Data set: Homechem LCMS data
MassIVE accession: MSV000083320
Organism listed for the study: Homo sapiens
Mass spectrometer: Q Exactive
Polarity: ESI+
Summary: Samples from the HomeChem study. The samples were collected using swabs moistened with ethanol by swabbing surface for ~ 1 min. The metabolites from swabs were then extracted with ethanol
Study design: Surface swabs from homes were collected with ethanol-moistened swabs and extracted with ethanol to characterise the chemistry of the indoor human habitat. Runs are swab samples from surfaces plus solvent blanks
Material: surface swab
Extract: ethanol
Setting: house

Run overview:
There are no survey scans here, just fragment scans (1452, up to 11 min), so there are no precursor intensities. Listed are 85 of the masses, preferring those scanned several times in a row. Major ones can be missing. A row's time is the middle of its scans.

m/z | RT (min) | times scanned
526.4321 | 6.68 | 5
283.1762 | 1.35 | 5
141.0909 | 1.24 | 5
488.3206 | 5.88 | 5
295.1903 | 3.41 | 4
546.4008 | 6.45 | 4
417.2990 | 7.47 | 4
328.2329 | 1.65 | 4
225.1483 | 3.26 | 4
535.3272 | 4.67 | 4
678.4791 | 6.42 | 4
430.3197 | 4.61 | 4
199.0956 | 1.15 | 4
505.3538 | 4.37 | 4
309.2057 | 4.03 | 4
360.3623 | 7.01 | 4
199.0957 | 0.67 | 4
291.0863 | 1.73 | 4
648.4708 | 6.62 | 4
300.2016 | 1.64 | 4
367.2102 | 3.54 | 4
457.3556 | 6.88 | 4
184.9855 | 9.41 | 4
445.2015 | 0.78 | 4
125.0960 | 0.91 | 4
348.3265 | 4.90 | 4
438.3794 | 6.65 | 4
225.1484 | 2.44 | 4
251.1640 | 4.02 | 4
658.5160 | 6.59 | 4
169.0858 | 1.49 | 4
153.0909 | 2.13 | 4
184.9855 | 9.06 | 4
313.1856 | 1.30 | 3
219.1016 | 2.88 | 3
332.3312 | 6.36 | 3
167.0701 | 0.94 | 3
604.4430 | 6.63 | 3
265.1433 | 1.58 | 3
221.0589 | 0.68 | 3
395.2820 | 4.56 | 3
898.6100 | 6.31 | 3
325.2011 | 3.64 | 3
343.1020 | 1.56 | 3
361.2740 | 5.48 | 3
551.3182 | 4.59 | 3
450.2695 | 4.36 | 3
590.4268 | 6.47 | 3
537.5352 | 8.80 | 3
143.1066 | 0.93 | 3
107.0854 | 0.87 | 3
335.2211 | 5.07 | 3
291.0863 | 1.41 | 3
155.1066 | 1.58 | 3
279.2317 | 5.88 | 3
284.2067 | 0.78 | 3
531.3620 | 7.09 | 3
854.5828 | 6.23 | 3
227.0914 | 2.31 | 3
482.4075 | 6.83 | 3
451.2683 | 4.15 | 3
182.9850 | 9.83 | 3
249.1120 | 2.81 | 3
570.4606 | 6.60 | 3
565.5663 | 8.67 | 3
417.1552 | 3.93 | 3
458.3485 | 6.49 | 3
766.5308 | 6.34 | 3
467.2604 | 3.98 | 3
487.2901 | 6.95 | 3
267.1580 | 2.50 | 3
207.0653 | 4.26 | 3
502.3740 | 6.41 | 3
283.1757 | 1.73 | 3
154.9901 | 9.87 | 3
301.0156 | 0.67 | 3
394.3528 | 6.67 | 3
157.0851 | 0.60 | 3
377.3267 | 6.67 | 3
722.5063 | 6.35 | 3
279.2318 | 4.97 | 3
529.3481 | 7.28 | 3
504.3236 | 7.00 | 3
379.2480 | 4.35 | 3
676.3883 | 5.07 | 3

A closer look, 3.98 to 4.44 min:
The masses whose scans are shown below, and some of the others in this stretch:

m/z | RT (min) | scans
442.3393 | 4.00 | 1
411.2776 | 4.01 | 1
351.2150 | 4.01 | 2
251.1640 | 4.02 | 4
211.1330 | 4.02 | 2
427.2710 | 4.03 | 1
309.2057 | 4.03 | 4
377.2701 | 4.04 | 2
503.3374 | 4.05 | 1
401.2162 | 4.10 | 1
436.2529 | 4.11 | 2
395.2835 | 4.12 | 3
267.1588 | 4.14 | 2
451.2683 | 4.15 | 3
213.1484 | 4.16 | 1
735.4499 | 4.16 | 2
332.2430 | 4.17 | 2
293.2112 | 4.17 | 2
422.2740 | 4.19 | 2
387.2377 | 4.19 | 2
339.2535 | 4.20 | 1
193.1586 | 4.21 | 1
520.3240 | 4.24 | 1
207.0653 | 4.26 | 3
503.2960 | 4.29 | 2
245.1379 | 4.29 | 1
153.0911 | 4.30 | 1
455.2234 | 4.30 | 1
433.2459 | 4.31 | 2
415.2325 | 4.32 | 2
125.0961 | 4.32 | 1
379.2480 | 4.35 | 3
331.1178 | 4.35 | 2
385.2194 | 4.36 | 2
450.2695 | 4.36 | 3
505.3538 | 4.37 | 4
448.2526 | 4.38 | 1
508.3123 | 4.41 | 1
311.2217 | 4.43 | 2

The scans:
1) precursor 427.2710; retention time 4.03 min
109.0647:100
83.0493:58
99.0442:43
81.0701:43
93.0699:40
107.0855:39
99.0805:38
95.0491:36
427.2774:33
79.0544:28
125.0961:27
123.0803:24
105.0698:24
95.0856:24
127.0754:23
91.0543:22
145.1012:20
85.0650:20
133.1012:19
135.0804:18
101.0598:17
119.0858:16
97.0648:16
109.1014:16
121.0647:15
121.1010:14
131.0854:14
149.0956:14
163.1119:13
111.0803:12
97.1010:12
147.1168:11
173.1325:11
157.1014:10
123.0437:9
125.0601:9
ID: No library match. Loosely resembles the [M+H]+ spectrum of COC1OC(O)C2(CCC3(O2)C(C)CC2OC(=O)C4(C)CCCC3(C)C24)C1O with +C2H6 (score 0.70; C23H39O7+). Formula: undetermined. Low-mass fragments fit 173.1325 C13H17+, 163.1119 C11H15O+, 157.1014 C12H13+, 147.1168 C11H15+, 145.1012 C11H13+, 135.0804 C9H11O+, 133.1012 C10H13+, 131.0854 C10H11+, 127.0754 C7H11O2+, 125.0961 C8H13O+, 125.0601 C7H9O2+, 121.1010 C9H13+, 121.0647 C8H9O+, 119.0858 C9H11+, 109.1014 C8H13+, 109.0647 C7H9O+, 107.0855 C8H11+, 105.0698 C8H9+, 101.0598 C5H9O2+, 99.0805 C6H11O+, 99.0442 C5H7O2+, 97.1010 C7H13+, 97.0648 C6H9O+, 95.0856 C7H11+, 95.0491 C6H7O+, 93.0699 C7H9+, 91.0543 C7H7+, 85.0650 C5H9O+, 83.0493 C5H7O+, 81.0701 C6H9+, 79.0544 C6H7+. Commonly read as 91.0543 (benzyl or tropylium), though other structures fit.

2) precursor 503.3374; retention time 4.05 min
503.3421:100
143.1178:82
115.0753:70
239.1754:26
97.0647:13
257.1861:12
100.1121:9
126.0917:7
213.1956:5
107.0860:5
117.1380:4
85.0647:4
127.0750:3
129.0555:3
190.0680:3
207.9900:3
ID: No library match. Formula: undetermined. Low-mass fragments fit 143.1178 C7H15N2O+, 126.0917 C7H12NO+, 117.1380 C6H17N2+, 115.0753 C6H11O2+, 107.0860 C8H11+, 100.1121 C6H14N+, 97.0647 C6H9O+.

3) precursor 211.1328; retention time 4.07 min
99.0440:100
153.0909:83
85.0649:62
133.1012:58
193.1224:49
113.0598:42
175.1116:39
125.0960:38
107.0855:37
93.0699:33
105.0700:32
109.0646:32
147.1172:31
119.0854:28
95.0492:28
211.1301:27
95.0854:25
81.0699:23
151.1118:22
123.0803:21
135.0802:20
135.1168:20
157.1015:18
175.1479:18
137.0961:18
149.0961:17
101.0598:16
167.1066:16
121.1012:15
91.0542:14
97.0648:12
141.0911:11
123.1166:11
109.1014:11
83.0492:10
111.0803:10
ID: The ion is C12H19O3+. (p = 1.00).
Peak assignments: m/z 81.0699 C6H9+ loss of C6H10O3; m/z 83.0492 C5H7O+ loss of C7H12O2; m/z 85.0649 C5H9O+ loss of C7H10O2; m/z 91.0542 C7H7+ loss of C5H12O3; m/z 93.0699 C7H9+ loss of C5H10O3; m/z 95.0492 C6H7O+ loss of C6H12O2; m/z 95.0854 C7H11+ loss of C5H8O3; m/z 97.0648 C6H9O+ loss of C6H10O2; m/z 99.0440 C5H7O2+ loss of C7H12O; m/z 101.0598 C5H9O2+ loss of C7H10O; m/z 105.0700 C8H9+ loss of C4H10O3; m/z 107.0855 C8H11+ loss of C4H8O3; m/z 109.0646 C7H9O+ loss of C5H10O2; m/z 109.1014 C8H13+ loss of C4H6O3; m/z 111.0803 C7H11O+ loss of C5H8O2; m/z 113.0598 C6H9O2+ loss of C6H10O; m/z 119.0854 C9H11+ loss of C3H8O3; m/z 121.1012 C9H13+ loss of C3H6O3; m/z 123.0803 C8H11O+ loss of C4H8O2; m/z 123.1166 C9H15+ loss of C3H4O3; m/z 125.0960 C8H13O+ loss of C4H6O2; m/z 133.1012 C10H13+ loss of C2H6O3; m/z 135.0802 C9H11O+ loss of C3H8O2; m/z 135.1168 C10H15+ loss of C2H4O3; m/z 137.0961 C9H13O+ loss of C3H6O2; m/z 141.0911 C8H13O2+ loss of C4H6O; m/z 147.1172 C11H15+ loss of CH2O2 + H2O; m/z 149.0961 C10H13O+ loss of C2H6O2; m/z 151.1118 C10H15O+ loss of C2H4O2; m/z 153.0909 C9H13O2+ loss of C3H6O; m/z 157.1015 C12H13+ loss of 3 H2O; m/z 167.1066 C10H15O2+ loss of C2H4O; m/z 175.1116 C12H15O+ loss of 2 H2O; m/z 193.1224 C12H17O2+ loss of H2O

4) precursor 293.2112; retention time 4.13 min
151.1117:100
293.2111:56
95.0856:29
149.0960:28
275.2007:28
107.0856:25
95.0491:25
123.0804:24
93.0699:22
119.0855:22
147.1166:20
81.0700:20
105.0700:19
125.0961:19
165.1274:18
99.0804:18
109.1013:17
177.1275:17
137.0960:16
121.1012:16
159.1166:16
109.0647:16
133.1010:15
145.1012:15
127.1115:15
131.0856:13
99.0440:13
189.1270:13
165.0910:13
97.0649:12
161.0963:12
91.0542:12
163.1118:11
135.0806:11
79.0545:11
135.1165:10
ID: The ion is C18H29O3+. (p = 1.00).
Peak assignments: m/z 79.0545 C6H7+; m/z 81.0700 C6H9+; m/z 91.0542 C7H7+; m/z 93.0699 C7H9+; m/z 95.0491 C6H7O+ loss of C12H22O2; m/z 95.0856 C7H11+ loss of C11H18O3; m/z 97.0649 C6H9O+ loss of C12H20O2; m/z 99.0440 C5H7O2+ loss of C13H22O; m/z 99.0804 C6H11O+ loss of C12H18O2; m/z 105.0700 C8H9+ loss of C10H20O3; m/z 107.0856 C8H11+ loss of C10H18O3; m/z 109.0647 C7H9O+ loss of C11H20O2; m/z 109.1013 C8H13+ loss of C10H16O3; m/z 119.0855 C9H11+ loss of C9H18O3; m/z 121.1012 C9H13+ loss of C9H16O3; m/z 123.0804 C8H11O+ loss of C10H18O2; m/z 125.0961 C8H13O+ loss of C10H16O2; m/z 127.1115 C8H15O+ loss of C10H14O2; m/z 131.0856 C10H11+ loss of C8H18O3; m/z 133.1010 C10H13+ loss of C8H16O3; m/z 135.0806 C9H11O+ loss of C9H18O2; m/z 135.1165 C10H15+ loss of C8H14O3; m/z 137.0960 C9H13O+ loss of C9H16O2; m/z 145.1012 C11H13+ loss of C7H16O3; m/z 147.1166 C11H15+ loss of C7H14O3; m/z 149.0960 C10H13O+ loss of C8H16O2; m/z 151.1117 C10H15O+ loss of C8H14O2; m/z 159.1166 C12H15+ loss of C6H14O3; m/z 161.0963 C11H13O+ loss of C7H16O2; m/z 163.1118 C11H15O+ loss of C7H14O2; m/z 165.0910 C10H13O2+ loss of C8H16O; m/z 165.1274 C11H17O+ loss of C7H12O2; m/z 177.1275 C12H17O+ loss of C6H12O2; m/z 189.1270 C13H17O+ loss of C5H12O2; m/z 275.2007 C18H27O2+ loss of H2O; m/z 293.2111 C18H29O3+ precursor

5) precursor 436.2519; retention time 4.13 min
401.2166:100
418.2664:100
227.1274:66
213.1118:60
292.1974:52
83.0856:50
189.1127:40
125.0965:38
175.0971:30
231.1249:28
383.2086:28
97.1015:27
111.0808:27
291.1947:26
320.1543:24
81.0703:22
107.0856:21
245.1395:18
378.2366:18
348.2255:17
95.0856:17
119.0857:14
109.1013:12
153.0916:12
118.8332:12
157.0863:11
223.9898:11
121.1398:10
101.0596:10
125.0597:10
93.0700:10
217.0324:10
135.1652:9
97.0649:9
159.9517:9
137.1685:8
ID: The ion is C20H38NO9+. (p = 0.96).
Peak assignments: m/z 81.0703 C6H9+; m/z 83.0856 C6H11+; m/z 93.0700 C7H9+; m/z 95.0856 C7H11+; m/z 97.0649 C6H9O+; m/z 97.1015 C7H13+; m/z 101.0596 C5H9O2+; m/z 107.0856 C8H11+; m/z 109.1013 C8H13+; m/z 111.0808 C7H11O+; m/z 119.0857 C9H11+; m/z 125.0597 C7H9O2+; m/z 125.0965 C8H13O+; m/z 153.0916 C9H13O2+; m/z 157.0863 C8H13O3+; m/z 175.0971 C8H15O4+; m/z 189.1127 C9H17O4+; m/z 213.1118 C11H17O4+; m/z 227.1274 C12H19O4+; m/z 231.1249 C14H17NO2+•; m/z 245.1395 C12H21O5+ loss of C8H17NO4; m/z 291.1947 C18H27O3+; m/z 401.2166 C20H33O8+ loss of H2O + NH3

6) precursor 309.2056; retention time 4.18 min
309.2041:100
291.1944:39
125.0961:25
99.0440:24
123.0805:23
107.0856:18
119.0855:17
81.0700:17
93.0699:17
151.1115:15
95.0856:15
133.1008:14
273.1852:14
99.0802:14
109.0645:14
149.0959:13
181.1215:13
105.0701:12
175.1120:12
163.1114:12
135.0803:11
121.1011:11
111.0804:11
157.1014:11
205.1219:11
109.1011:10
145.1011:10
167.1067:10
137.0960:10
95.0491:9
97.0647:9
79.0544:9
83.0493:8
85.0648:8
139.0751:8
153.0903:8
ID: The ion is C18H29O4+. (p = 1.00).
Peak assignments: m/z 79.0544 C6H7+; m/z 81.0700 C6H9+; m/z 83.0493 C5H7O+; m/z 85.0648 C5H9O+; m/z 93.0699 C7H9+; m/z 95.0491 C6H7O+; m/z 95.0856 C7H11+; m/z 97.0647 C6H9O+; m/z 99.0440 C5H7O2+; m/z 99.0802 C6H11O+; m/z 105.0701 C8H9+; m/z 107.0856 C8H11+; m/z 109.0645 C7H9O+; m/z 109.1011 C8H13+; m/z 111.0804 C7H11O+ loss of C11H18O3; m/z 119.0855 C9H11+ loss of C9H18O4; m/z 121.1011 C9H13+ loss of C9H16O4; m/z 123.0805 C8H11O+ loss of C10H18O3; m/z 125.0961 C8H13O+ loss of C10H16O3; m/z 133.1008 C10H13+ loss of C8H16O4; m/z 135.0803 C9H11O+ loss of C9H18O3; m/z 137.0960 C9H13O+ loss of C9H16O3; m/z 139.0751 C8H11O2+ loss of C10H18O2; m/z 145.1011 C11H13+ loss of C7H16O4; m/z 149.0959 C10H13O+ loss of C8H16O3; m/z 151.1115 C10H15O+ loss of C8H14O3; m/z 153.0903 C9H13O2+ loss of C9H16O2; m/z 157.1014 C12H13+; m/z 163.1114 C11H15O+ loss of C7H14O3; m/z 167.1067 C10H15O2+ loss of C8H14O2; m/z 175.1120 C12H15O+ loss of C6H14O3; m/z 181.1215 C11H17O2+ loss of C7H12O2; m/z 205.1219 C13H17O2+ loss of C5H12O2; m/z 273.1852 C18H25O2+ loss of 2 H2O; m/z 291.1944 C18H27O3+ loss of H2O; m/z 309.2041 C18H29O4+ precursor

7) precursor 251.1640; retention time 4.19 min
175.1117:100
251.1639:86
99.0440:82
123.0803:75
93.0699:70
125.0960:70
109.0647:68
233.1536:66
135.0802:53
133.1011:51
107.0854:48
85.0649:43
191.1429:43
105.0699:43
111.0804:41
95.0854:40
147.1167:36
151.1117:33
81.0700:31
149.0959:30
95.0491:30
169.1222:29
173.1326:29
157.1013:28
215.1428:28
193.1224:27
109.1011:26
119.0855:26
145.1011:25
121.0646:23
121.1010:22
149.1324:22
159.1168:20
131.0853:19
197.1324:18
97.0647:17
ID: The ion is C15H23O3+. (p = 1.00).
Peak assignments: m/z 81.0700 C6H9+ loss of C9H14O3; m/z 85.0649 C5H9O+ loss of C10H14O2; m/z 93.0699 C7H9+ loss of C8H14O3; m/z 95.0491 C6H7O+ loss of C9H16O2; m/z 95.0854 C7H11+ loss of C8H12O3; m/z 97.0647 C6H9O+ loss of C9H14O2; m/z 99.0440 C5H7O2+ loss of C10H16O; m/z 105.0699 C8H9+ loss of C7H14O3; m/z 107.0854 C8H11+ loss of C7H12O3; m/z 109.0647 C7H9O+ loss of C8H14O2; m/z 109.1011 C8H13+ loss of C7H10O3; m/z 111.0804 C7H11O+ loss of C8H12O2; m/z 119.0855 C9H11+ loss of C6H12O3; m/z 121.0646 C8H9O+ loss of C7H14O2; m/z 121.1010 C9H13+ loss of C6H10O3; m/z 123.0803 C8H11O+ loss of C7H12O2; m/z 125.0960 C8H13O+ loss of C7H10O2; m/z 131.0853 C10H11+ loss of C5H12O3; m/z 133.1011 C10H13+ loss of C5H10O3; m/z 135.0802 C9H11O+ loss of C6H12O2; m/z 145.1011 C11H13+ loss of C4H10O3; m/z 147.1167 C11H15+ loss of C4H8O3; m/z 149.0959 C10H13O+ loss of C5H10O2; m/z 149.1324 C11H17+ loss of C4H6O3; m/z 151.1117 C10H15O+ loss of C5H8O2; m/z 157.1013 C12H13+; m/z 159.1168 C12H15+ loss of C3H8O3; m/z 169.1222 C10H17O2+ loss of C5H6O; m/z 173.1326 C13H17+ loss of C2H6O3; m/z 175.1117 C12H15O+ loss of C3H8O2; m/z 191.1429 C13H19O+ loss of C2H4O2; m/z 193.1224 C12H17O2+ loss of C3H6O; m/z 197.1324 C15H17+ loss of 3 H2O; m/z 215.1428 C15H19O+ loss of 2 H2O; m/z 233.1536 C15H21O2+ loss of H2O; m/z 251.1639 C15H23O3+ precursor

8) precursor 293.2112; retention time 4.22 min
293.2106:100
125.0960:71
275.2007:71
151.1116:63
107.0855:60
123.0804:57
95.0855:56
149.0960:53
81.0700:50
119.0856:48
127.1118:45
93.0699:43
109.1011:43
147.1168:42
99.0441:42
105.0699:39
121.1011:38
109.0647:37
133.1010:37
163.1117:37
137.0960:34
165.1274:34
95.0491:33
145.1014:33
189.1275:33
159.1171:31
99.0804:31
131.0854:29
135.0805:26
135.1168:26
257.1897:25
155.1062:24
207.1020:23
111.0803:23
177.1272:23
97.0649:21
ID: The ion is C18H29O3+. (p = 1.00).
Peak assignments: m/z 81.0700 C6H9+; m/z 93.0699 C7H9+; m/z 95.0491 C6H7O+ loss of C12H22O2; m/z 95.0855 C7H11+ loss of C11H18O3; m/z 97.0649 C6H9O+ loss of C12H20O2; m/z 99.0441 C5H7O2+ loss of C13H22O; m/z 99.0804 C6H11O+ loss of C12H18O2; m/z 105.0699 C8H9+ loss of C10H20O3; m/z 107.0855 C8H11+ loss of C10H18O3; m/z 109.0647 C7H9O+ loss of C11H20O2; m/z 109.1011 C8H13+ loss of C10H16O3; m/z 111.0803 C7H11O+ loss of C11H18O2; m/z 119.0856 C9H11+ loss of C9H18O3; m/z 121.1011 C9H13+ loss of C9H16O3; m/z 123.0804 C8H11O+ loss of C10H18O2; m/z 125.0960 C8H13O+ loss of C10H16O2; m/z 127.1118 C8H15O+ loss of C10H14O2; m/z 131.0854 C10H11+ loss of C8H18O3; m/z 133.1010 C10H13+ loss of C8H16O3; m/z 135.0805 C9H11O+ loss of C9H18O2; m/z 135.1168 C10H15+ loss of C8H14O3; m/z 137.0960 C9H13O+ loss of C9H16O2; m/z 145.1014 C11H13+ loss of C7H16O3; m/z 147.1168 C11H15+ loss of C7H14O3; m/z 149.0960 C10H13O+ loss of C8H16O2; m/z 151.1116 C10H15O+ loss of C8H14O2; m/z 155.1062 C9H15O2+ loss of C9H14O; m/z 159.1171 C12H15+ loss of C6H14O3; m/z 163.1117 C11H15O+ loss of C7H14O2; m/z 165.1274 C11H17O+ loss of C7H12O2; m/z 177.1272 C12H17O+ loss of C6H12O2; m/z 189.1275 C13H17O+ loss of C5H12O2; m/z 207.1020 C12H15O3+ loss of C6H14; m/z 257.1897 C18H25O+ loss of 2 H2O; m/z 275.2007 C18H27O2+ loss of H2O; m/z 293.2106 C18H29O3+ precursor

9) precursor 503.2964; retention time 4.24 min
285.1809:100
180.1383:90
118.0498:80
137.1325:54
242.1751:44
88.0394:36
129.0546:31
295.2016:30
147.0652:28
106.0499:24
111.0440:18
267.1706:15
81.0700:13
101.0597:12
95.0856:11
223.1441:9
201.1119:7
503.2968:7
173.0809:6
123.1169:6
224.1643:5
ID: Ion C24H43N2O9+, likely [M+H]+ of C24H42N2O9; structure open. (p = 0.93).
Peak assignments: m/z 81.0700 C6H9+; m/z 88.0394 C3H6NO2+; m/z 95.0856 C7H11+; m/z 101.0597 C5H9O2+; m/z 106.0499 C3H8NO3+; m/z 111.0440 C6H7O2+; m/z 118.0498 C4H8NO3+; m/z 123.1169 C9H15+; m/z 129.0546 C6H9O3+; m/z 137.1325 C10H17+; m/z 147.0652 C6H11O4+; m/z 173.0809 C8H13O4+; m/z 180.1383 C11H18NO+; m/z 201.1119 C10H17O4+; m/z 223.1441 C12H19N2O2+; m/z 224.1643 C13H22NO2+; m/z 242.1751 C13H24NO3+; m/z 267.1706 C14H23N2O3+; m/z 285.1809 C14H25N2O4+; m/z 295.2016 C16H27N2O3+; m/z 503.2968 C24H43N2O9+ precursor

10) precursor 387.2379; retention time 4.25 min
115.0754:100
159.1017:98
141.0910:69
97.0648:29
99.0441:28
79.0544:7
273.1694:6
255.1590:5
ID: Tentative composition C20H35O7+. (p = 0.84).
Peak assignments: m/z 79.0544 C6H7+; m/z 97.0648 C6H9O+; m/z 99.0441 C5H7O2+; m/z 115.0754 C6H11O2+; m/z 141.0910 C8H13O2+; m/z 159.1017 C8H15O3+; m/z 255.1590 C14H23O4+ loss of C6H12O3; m/z 273.1694 C14H25O5+ loss of C6H10O2

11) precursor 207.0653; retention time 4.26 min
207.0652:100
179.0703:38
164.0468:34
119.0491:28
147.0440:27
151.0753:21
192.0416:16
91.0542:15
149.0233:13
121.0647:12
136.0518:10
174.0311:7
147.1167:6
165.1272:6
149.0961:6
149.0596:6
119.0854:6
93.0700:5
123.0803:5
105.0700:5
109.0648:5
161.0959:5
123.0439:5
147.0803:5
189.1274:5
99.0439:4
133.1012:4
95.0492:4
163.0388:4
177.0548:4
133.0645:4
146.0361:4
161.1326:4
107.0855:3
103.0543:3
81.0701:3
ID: The ion is C11H11O4+. (p = 1.00).
Peak assignments: m/z 91.0542 C7H7+ loss of C4H4O4; m/z 93.0700 C7H9+ loss of C4H2O4; m/z 95.0492 C6H7O+ loss of C5H4O3; m/z 99.0439 C5H7O2+ loss of C6H4O2; m/z 103.0543 C8H7+ loss of C3H4O4; m/z 105.0700 C8H9+ loss of C3H2O4; m/z 107.0855 C8H11+ loss of C3O4; m/z 109.0648 C7H9O+ loss of C4H2O3; m/z 119.0491 C8H7O+ loss of C3H4O3; m/z 119.0854 C9H11+ loss of C2O4; m/z 121.0647 C8H9O+ loss of C3H2O3; m/z 123.0439 C7H7O2+ loss of C4H4O2; m/z 123.0803 C8H11O+ loss of C3O3; m/z 133.0645 C9H9O+ loss of C2H2O3; m/z 136.0518 C8H8O2+•; m/z 147.0440 C9H7O2+ loss of C2H4O2; m/z 149.0233 C8H5O3+ loss of C3H6O; m/z 149.0596 C9H9O2+ loss of C2H2O2; m/z 151.0753 C9H11O2+ loss of C2O2; m/z 163.0388 C9H7O3+ loss of C2H4O; m/z 164.0468 C9H8O3+•; m/z 174.0311 C10H6O3+•; m/z 177.0548 C10H9O3+ loss of CH2O; m/z 179.0703 C10H11O3+ loss of CO; m/z 192.0416 C10H8O4+•; m/z 207.0652 C11H11O4+ precursor

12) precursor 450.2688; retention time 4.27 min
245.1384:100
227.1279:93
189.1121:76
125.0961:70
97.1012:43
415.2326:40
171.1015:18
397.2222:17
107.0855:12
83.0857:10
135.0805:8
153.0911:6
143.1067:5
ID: Tentative composition C21H40NO9+.
Peak assignments: m/z 83.0857 C6H11+; m/z 97.1012 C7H13+; m/z 107.0855 C8H11+; m/z 125.0961 C8H13O+; m/z 135.0805 C9H11O+; m/z 143.1067 C8H15O2+; m/z 153.0911 C9H13O2+; m/z 171.1015 C9H15O3+; m/z 189.1121 C9H17O4+; m/z 227.1279 C12H19O4+; m/z 245.1384 C12H21O5+; m/z 397.2222 C21H33O7+ loss of 2 H2O + NH3; m/z 415.2326 C21H35O8+ loss of H2O + NH3

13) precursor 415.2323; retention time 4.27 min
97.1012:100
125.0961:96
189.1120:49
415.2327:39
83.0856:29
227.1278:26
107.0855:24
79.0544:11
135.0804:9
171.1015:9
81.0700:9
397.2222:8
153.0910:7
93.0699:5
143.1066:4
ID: The ion is C21H35O8+. (p = 0.94).
Peak assignments: m/z 79.0544 C6H7+; m/z 81.0700 C6H9+; m/z 83.0856 C6H11+; m/z 93.0699 C7H9+; m/z 97.1012 C7H13+; m/z 107.0855 C8H11+; m/z 125.0961 C8H13O+; m/z 135.0804 C9H11O+; m/z 143.1066 C8H15O2+; m/z 153.0910 C9H13O2+; m/z 171.1015 C9H15O3+; m/z 189.1120 C9H17O4+; m/z 227.1278 C12H19O4+ loss of C9H16O4; m/z 397.2222 C21H33O7+ loss of H2O; m/z 415.2327 C21H35O8+ precursor

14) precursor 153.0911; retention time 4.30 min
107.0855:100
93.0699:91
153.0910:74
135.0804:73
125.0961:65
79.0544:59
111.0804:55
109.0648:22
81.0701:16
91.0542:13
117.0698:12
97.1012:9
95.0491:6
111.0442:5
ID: The ion is C9H13O2+. (p = 1.00).
Peak assignments: m/z 79.0544 C6H7+ loss of C3H6O2; m/z 81.0701 C6H9+ loss of C3H4O2; m/z 91.0542 C7H7+ loss of C2H6O2; m/z 93.0699 C7H9+ loss of C2H4O2; m/z 95.0491 C6H7O+ loss of C3H6O; m/z 97.1012 C7H13+ loss of C2O2; m/z 107.0855 C8H11+ loss of CH2O2; m/z 109.0648 C7H9O+ loss of C2H4O; m/z 111.0442 C6H7O2+ loss of C3H6; m/z 111.0804 C7H11O+ loss of C2H2O; m/z 117.0698 C9H9+ loss of 2 H2O; m/z 125.0961 C8H13O+ loss of CO; m/z 135.0804 C9H11O+ loss of H2O; m/z 153.0910 C9H13O2+ precursor

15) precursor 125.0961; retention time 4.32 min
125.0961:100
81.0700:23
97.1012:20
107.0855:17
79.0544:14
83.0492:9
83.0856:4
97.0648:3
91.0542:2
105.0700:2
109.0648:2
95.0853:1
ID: The ion is C8H13O+. (p = 1.00).
Peak assignments: m/z 79.0544 C6H7+ loss of C2H6O; m/z 81.0700 C6H9+ loss of C2H4O; m/z 83.0492 C5H7O+ loss of C3H6; m/z 83.0856 C6H11+ loss of C2H2O; m/z 91.0542 C7H7+; m/z 95.0853 C7H11+ loss of CH2O; m/z 97.0648 C6H9O+ loss of C2H4; m/z 97.1012 C7H13+ loss of CO; m/z 107.0855 C8H11+ loss of H2O; m/z 109.0648 C7H9O+ loss of CH4; m/z 125.0961 C8H13O+ precursor

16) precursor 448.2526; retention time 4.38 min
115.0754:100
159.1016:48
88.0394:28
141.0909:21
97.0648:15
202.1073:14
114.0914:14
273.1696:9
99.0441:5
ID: Level 4: C21H38NO9+.
Peak assignments: m/z 88.0394 C3H6NO2+; m/z 97.0648 C6H9O+; m/z 99.0441 C5H7O2+; m/z 114.0914 C6H12NO+; m/z 115.0754 C6H11O2+; m/z 141.0909 C8H13O2+; m/z 159.1016 C8H15O3+; m/z 202.1073 C9H16NO4+; m/z 273.1696 C14H25O5+ loss of C7H13NO4

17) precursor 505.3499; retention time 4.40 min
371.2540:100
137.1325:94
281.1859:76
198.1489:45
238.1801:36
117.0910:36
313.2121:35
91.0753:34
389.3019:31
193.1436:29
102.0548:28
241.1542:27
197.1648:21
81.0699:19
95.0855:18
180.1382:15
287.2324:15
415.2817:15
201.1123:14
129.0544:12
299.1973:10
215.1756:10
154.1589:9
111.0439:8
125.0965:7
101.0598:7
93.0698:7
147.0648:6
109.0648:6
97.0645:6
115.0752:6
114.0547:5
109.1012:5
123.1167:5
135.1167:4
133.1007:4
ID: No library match. Formula: undetermined. Low-mass fragments fit 154.1589 C10H20N+, 137.1325 C10H17+, 125.0965 C8H13O+, 117.0910 C6H13O2+, 114.0547 C5H8NO2+, 109.1012 C8H13+, 109.0648 C7H9O+, 102.0548 C4H8NO2+, 101.0598 C5H9O2+, 95.0855 C7H11+, 93.0698 C7H9+, 91.0753 C4H11O2+, 81.0699 C6H9+.

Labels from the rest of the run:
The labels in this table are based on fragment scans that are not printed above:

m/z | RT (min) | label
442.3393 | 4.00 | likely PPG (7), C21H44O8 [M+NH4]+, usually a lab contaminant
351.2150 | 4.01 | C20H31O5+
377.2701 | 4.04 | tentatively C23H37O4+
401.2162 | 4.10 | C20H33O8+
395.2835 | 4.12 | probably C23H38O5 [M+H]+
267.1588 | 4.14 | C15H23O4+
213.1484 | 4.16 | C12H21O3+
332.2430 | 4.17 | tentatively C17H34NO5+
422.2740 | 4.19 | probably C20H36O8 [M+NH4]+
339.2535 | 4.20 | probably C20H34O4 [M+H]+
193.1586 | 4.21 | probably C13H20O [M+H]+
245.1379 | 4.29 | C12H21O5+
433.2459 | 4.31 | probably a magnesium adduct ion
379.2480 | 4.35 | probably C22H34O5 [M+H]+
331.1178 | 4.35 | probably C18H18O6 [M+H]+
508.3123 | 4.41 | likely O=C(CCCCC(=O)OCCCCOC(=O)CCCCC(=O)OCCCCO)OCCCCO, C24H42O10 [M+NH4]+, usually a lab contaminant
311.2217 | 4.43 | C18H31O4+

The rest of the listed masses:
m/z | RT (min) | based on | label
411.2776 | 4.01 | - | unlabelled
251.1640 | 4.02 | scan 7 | C15H23O3+
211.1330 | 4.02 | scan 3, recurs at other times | C12H19O3+ (perhaps background, or a peak's tail)
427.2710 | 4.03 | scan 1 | unlabelled
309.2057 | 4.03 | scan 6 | C18H29O4+
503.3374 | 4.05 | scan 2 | unlabelled
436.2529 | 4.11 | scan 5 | C20H38NO9+
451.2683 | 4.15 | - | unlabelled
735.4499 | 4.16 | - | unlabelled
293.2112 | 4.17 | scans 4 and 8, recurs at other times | C18H29O3+ (perhaps background, or a peak's tail)
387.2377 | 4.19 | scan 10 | tentatively C20H35O7+
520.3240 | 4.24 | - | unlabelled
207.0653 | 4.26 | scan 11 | C11H11O4+
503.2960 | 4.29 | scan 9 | probably C24H42N2O9 [M+H]+
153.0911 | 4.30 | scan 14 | C9H13O2+
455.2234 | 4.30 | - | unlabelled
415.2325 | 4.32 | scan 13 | C21H35O8+
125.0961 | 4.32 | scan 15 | C8H13O+
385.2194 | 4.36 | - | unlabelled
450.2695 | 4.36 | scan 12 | tentatively C21H40NO9+
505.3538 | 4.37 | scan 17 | unlabelled
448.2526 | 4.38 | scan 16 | C21H38NO9+